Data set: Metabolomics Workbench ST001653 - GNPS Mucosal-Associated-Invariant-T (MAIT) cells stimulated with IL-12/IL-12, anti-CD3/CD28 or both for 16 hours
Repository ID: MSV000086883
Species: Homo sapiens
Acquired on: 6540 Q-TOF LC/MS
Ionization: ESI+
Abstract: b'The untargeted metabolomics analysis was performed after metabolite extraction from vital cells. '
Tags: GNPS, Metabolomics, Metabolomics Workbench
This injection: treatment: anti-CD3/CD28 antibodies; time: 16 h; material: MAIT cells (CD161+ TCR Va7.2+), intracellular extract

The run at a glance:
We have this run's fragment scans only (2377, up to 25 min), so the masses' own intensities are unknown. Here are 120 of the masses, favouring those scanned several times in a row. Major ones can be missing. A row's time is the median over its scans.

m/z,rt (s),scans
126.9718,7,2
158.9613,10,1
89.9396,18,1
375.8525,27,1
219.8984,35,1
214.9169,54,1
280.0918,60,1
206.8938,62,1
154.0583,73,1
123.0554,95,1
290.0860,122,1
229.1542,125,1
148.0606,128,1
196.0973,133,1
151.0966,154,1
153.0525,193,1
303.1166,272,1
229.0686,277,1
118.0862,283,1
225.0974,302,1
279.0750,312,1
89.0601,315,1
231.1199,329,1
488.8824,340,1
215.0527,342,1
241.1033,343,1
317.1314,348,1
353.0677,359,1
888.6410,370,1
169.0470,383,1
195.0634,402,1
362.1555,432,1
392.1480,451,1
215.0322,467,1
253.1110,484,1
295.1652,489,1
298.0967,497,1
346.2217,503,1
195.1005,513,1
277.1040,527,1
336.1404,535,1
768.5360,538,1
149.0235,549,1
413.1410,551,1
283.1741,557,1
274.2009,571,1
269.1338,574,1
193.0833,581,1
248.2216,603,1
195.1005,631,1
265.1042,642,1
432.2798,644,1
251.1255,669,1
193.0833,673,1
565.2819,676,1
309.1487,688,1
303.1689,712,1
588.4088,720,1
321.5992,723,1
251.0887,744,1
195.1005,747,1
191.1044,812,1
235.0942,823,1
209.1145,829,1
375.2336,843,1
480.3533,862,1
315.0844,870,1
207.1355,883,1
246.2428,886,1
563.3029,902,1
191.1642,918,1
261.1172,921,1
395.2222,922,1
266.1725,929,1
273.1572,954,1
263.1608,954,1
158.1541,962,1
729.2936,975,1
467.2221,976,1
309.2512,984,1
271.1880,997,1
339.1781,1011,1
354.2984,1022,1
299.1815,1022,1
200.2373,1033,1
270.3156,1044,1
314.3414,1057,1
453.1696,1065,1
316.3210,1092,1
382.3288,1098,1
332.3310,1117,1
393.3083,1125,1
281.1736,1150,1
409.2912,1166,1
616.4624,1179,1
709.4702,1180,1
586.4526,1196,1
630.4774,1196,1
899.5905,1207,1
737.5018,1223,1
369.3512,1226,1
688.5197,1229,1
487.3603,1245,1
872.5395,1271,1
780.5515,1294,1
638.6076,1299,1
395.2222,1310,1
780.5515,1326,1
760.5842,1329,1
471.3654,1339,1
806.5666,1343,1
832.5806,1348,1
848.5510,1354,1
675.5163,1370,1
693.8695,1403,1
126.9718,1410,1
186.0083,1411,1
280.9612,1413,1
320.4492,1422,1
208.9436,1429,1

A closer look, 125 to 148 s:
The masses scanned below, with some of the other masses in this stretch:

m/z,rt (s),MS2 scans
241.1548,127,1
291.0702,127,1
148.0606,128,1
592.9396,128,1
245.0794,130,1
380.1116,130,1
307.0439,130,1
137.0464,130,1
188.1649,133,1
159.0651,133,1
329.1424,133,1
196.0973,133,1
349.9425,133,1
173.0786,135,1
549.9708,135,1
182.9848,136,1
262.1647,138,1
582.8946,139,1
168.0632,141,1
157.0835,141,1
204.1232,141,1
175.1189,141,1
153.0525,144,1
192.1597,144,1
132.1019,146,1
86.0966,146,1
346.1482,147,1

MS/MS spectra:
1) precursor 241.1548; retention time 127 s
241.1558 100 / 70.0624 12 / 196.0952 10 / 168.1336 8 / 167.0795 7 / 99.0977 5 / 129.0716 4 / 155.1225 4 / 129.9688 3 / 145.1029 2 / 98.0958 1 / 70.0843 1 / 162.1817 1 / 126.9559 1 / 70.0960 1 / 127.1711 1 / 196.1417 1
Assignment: Ion formula C12H21N2O3+; adduct and structure open. A better scan would help confirm this.

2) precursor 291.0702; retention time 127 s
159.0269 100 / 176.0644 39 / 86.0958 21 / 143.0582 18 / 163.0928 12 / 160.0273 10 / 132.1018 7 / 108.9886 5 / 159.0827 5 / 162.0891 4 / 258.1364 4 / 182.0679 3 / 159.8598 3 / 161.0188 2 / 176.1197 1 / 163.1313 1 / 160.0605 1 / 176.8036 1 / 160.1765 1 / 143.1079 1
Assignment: [M+Na]+ of C10H12N4O5, probably Inosine, O=c1nc[nH]c2c1ncn2C1OC(CO)C(O)C1O. A better scan would help confirm this.
Fragment ions: 159.0269: C5H4N4NaO+; 143.0582: C7H8N2Na+; 108.9886: C3H2NaO3+
Candidates for C10H12N4O5 [M+Na]+, with the chance of each: Inosine, O=c1nc[nH]c2c1ncn2C1OC(CO)C(O)C1O (0.75); Allopurinol riboside, OCC1OC(n2ncc3c(O)ncnc32)C(O)C1O (0.03); something else (0.22)

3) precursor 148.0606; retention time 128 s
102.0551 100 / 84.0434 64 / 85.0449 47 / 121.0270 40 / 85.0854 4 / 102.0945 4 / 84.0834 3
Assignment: [M+H]+ of C5H9NO4, probably glutamic acid, NC(CCC(=O)O)C(=O)O. Class: Carboxylic acids and derivatives.
Fragment ions: 102.0551: C4H8NO2+ (loss of CH2O2); 84.0434: C4H6NO+ (loss of CH2O2 + H2O)
Candidates for C5H9NO4 [M+H]+, with the chance of each: glutamic acid, NC(CCC(=O)O)C(=O)O (0.82); something else (0.18)

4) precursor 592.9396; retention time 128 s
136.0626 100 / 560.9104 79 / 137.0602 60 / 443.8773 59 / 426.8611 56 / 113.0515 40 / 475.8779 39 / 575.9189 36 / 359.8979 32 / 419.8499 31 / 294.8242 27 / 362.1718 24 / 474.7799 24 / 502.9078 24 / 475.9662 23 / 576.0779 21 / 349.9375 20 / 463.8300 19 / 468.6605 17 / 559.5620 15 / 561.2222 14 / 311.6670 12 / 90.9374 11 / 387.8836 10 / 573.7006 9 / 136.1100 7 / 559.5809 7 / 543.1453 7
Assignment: Likely inorganic or metal-containing ion.

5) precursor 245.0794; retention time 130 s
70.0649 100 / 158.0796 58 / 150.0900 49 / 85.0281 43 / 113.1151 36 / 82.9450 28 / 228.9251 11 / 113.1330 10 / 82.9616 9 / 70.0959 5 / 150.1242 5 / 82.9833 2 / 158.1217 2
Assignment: By mass alone: 85.0281 C4H5O2+, 70.0649 C4H8N+. Often a marker: 70.0649 (proline immonium); isomers are possible. Tentative formulas, best first: C9H14ClN4O2+ 0.20.

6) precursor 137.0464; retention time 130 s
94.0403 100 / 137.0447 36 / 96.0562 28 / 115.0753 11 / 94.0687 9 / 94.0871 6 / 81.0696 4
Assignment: Ion formula probably C5H5N4O+.
Fragment ions: 137.0447: C5H5N4O+ (precursor); 94.0403: C4H4N3+ (loss of HNCO)
Candidates for C5H4N4O [M+H]+, with the chance of each: 2-Hydroxypurine, O=c1ncc2[nH]cnc2[nH]1 (0.13); Hypoxanthine, Oc1ncnc2nc[nH]c12 (0.03); something else (0.84)

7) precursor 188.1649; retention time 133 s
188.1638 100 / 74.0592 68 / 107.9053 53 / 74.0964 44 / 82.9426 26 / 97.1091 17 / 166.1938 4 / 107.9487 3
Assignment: Ion formula probably C10H22NO2+.
Fragment ions: 188.1638: C10H22NO2+ (precursor); 74.0964: C4H12N+; 74.0592: C3H8NO+

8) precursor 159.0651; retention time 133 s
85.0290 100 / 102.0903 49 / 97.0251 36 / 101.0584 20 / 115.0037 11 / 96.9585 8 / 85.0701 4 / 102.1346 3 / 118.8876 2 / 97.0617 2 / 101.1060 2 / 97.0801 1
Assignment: Likely formula C7H10O4 ([M+H]+, ion C7H11O4+).

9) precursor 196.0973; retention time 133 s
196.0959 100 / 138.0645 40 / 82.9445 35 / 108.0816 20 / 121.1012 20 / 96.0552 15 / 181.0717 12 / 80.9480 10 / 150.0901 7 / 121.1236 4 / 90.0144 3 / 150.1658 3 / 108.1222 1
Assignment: Ion formula probably C10H14NO3+. May be an in-source fragment.

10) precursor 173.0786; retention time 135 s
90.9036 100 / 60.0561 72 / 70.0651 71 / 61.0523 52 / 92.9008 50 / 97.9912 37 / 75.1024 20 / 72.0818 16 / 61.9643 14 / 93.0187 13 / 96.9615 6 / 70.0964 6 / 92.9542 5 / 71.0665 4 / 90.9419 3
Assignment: Likely inorganic or metal-containing ion. A better scan would help confirm this.

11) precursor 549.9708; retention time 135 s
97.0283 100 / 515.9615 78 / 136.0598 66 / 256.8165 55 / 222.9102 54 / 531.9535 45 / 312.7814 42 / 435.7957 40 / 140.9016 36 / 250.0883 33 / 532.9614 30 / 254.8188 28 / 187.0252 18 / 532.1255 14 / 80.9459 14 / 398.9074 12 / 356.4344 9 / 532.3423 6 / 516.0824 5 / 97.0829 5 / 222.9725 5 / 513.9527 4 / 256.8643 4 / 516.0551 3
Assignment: Likely inorganic or metal-containing ion.

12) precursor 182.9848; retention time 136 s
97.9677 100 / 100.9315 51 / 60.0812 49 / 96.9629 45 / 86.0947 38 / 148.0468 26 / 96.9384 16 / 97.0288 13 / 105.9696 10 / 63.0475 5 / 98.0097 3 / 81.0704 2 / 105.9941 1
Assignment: Likely inorganic or metal-containing ion. A better scan would help confirm this.

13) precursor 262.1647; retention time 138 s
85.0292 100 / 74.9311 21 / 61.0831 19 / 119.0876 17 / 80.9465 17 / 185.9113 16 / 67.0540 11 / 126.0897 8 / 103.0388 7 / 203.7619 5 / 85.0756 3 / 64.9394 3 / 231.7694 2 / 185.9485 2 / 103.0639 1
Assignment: Ion formula probably C12H24NO5+.
Fragment ions: 103.0388: C4H7O3+; 85.0292: C4H5O2+; 67.0540: C5H7+

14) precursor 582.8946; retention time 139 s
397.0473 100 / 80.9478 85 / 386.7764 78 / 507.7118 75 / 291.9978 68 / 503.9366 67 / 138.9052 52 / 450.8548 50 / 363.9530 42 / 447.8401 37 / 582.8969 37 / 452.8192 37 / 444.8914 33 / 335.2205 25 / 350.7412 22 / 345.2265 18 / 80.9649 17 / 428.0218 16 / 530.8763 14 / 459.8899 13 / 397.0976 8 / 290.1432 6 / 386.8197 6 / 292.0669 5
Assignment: Likely inorganic or metal-containing ion.

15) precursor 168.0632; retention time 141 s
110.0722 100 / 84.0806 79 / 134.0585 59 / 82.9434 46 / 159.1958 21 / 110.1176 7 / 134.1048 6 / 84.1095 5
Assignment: Ion formula C6H11NNaO3+; adduct and structure open. Another ion of the same compound would help confirm this. Some main peaks are unassigned, so the spectrum may be mixed.

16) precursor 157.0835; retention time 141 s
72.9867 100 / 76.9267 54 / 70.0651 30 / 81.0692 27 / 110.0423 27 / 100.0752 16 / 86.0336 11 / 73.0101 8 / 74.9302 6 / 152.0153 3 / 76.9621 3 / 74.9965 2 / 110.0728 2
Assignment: Likely inorganic or metal-containing ion. A better scan would help confirm this.

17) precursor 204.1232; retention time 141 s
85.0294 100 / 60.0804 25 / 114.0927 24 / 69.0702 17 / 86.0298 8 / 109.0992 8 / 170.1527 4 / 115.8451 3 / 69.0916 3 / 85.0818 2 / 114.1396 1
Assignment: Tentatively Acetylcarnitine, CC(=O)OC(CC(=O)O)C[N+](C)(C)C (C9H18NO4, [M]+).

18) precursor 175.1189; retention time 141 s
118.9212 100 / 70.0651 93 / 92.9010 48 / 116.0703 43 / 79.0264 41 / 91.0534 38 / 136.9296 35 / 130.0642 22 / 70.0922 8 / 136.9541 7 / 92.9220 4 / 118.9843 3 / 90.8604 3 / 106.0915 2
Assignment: Ion formula probably C6H15N4O2+. Some main peaks are unassigned, so the spectrum may be mixed.

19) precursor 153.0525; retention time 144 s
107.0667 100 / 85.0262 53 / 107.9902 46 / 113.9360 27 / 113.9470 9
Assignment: Ion formula probably C6H10NaO3+. Some main peaks are unassigned, so the spectrum may be mixed.

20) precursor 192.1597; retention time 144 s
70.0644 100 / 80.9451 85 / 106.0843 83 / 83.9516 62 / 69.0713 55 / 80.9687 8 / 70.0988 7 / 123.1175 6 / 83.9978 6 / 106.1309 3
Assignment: Likely formula C9H21NO3 ([M+H]+, ion C9H22NO3+).

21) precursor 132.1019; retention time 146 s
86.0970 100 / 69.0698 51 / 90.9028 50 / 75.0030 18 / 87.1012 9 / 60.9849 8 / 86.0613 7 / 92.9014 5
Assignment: Likely formula C6H13NO2 ([M+H]+, ion C6H14NO2+).
Fragment ions: 86.0970: C5H12N+ (loss of CH2O2); 69.0698: C5H9+ (loss of CH5NO2)
Candidates for C6H13NO2 [M+H]+, with the chance of each: Norleucine, CCCCC(N)C(=O)O (0.05); Leucine, CC(C)CC(N)C(=O)O (0.05); Isoleucine, CCC(C)C(N)C(=O)O (0.05); something else (0.85)

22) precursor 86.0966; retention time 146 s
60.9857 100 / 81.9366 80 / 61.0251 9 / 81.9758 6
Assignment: Ion formula C5H12N+; adduct and structure open. A better scan would help confirm this. Some main peaks are unassigned, so the spectrum may be mixed.

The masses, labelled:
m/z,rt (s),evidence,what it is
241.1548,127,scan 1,probably C12H21N2O3+
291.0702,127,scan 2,"likely Inosine, C10H12N4O5 [M+Na]+"
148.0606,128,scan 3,"likely glutamic acid, C5H9NO4 [M+H]+"
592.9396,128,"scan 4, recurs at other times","probably an inorganic or metal-containing ion (perhaps background, or a peak's tail)"
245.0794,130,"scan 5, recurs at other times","unknown (perhaps background, or a peak's tail)"
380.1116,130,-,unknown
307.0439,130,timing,probably [M+K]+ of the molecule that gives 291.0702 (likely Inosine)
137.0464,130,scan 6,tentatively C5H5N4O+
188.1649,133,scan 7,tentatively C10H22NO2+
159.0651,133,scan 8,probably C7H10O4 [M+H]+
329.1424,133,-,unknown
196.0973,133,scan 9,tentatively C10H14NO3+
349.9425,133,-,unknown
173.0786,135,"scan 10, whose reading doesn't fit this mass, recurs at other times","unknown (perhaps background, or a peak's tail)"
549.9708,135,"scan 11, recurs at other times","probably an inorganic or metal-containing ion (perhaps background, or a peak's tail)"
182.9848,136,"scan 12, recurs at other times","probably an inorganic or metal-containing ion (perhaps background, or a peak's tail)"
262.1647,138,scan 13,tentatively C12H24NO5+
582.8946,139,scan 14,probably an inorganic or metal-containing ion
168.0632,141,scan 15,probably C6H11NNaO3+ (the spectrum may be mixed)
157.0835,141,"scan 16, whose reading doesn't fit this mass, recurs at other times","unknown (perhaps background, or a peak's tail)"
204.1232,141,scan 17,"tentatively Acetylcarnitine, C9H18NO4 [M]+"
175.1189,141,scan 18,tentatively C6H15N4O2+ (the spectrum may be mixed)
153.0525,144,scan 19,tentatively C6H10NaO3+ (the spectrum may be mixed)
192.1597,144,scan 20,probably C9H21NO3 [M+H]+
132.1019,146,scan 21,probably C6H13NO2 [M+H]+
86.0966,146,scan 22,probably C5H12N+ (the spectrum may be mixed)
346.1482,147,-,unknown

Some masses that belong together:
- At 127 s, 2 masses probably come from one molecule, likely Inosine (C10H12N4O5): 291.0702 [M+Na]+ and 307.0439 [M+K]+.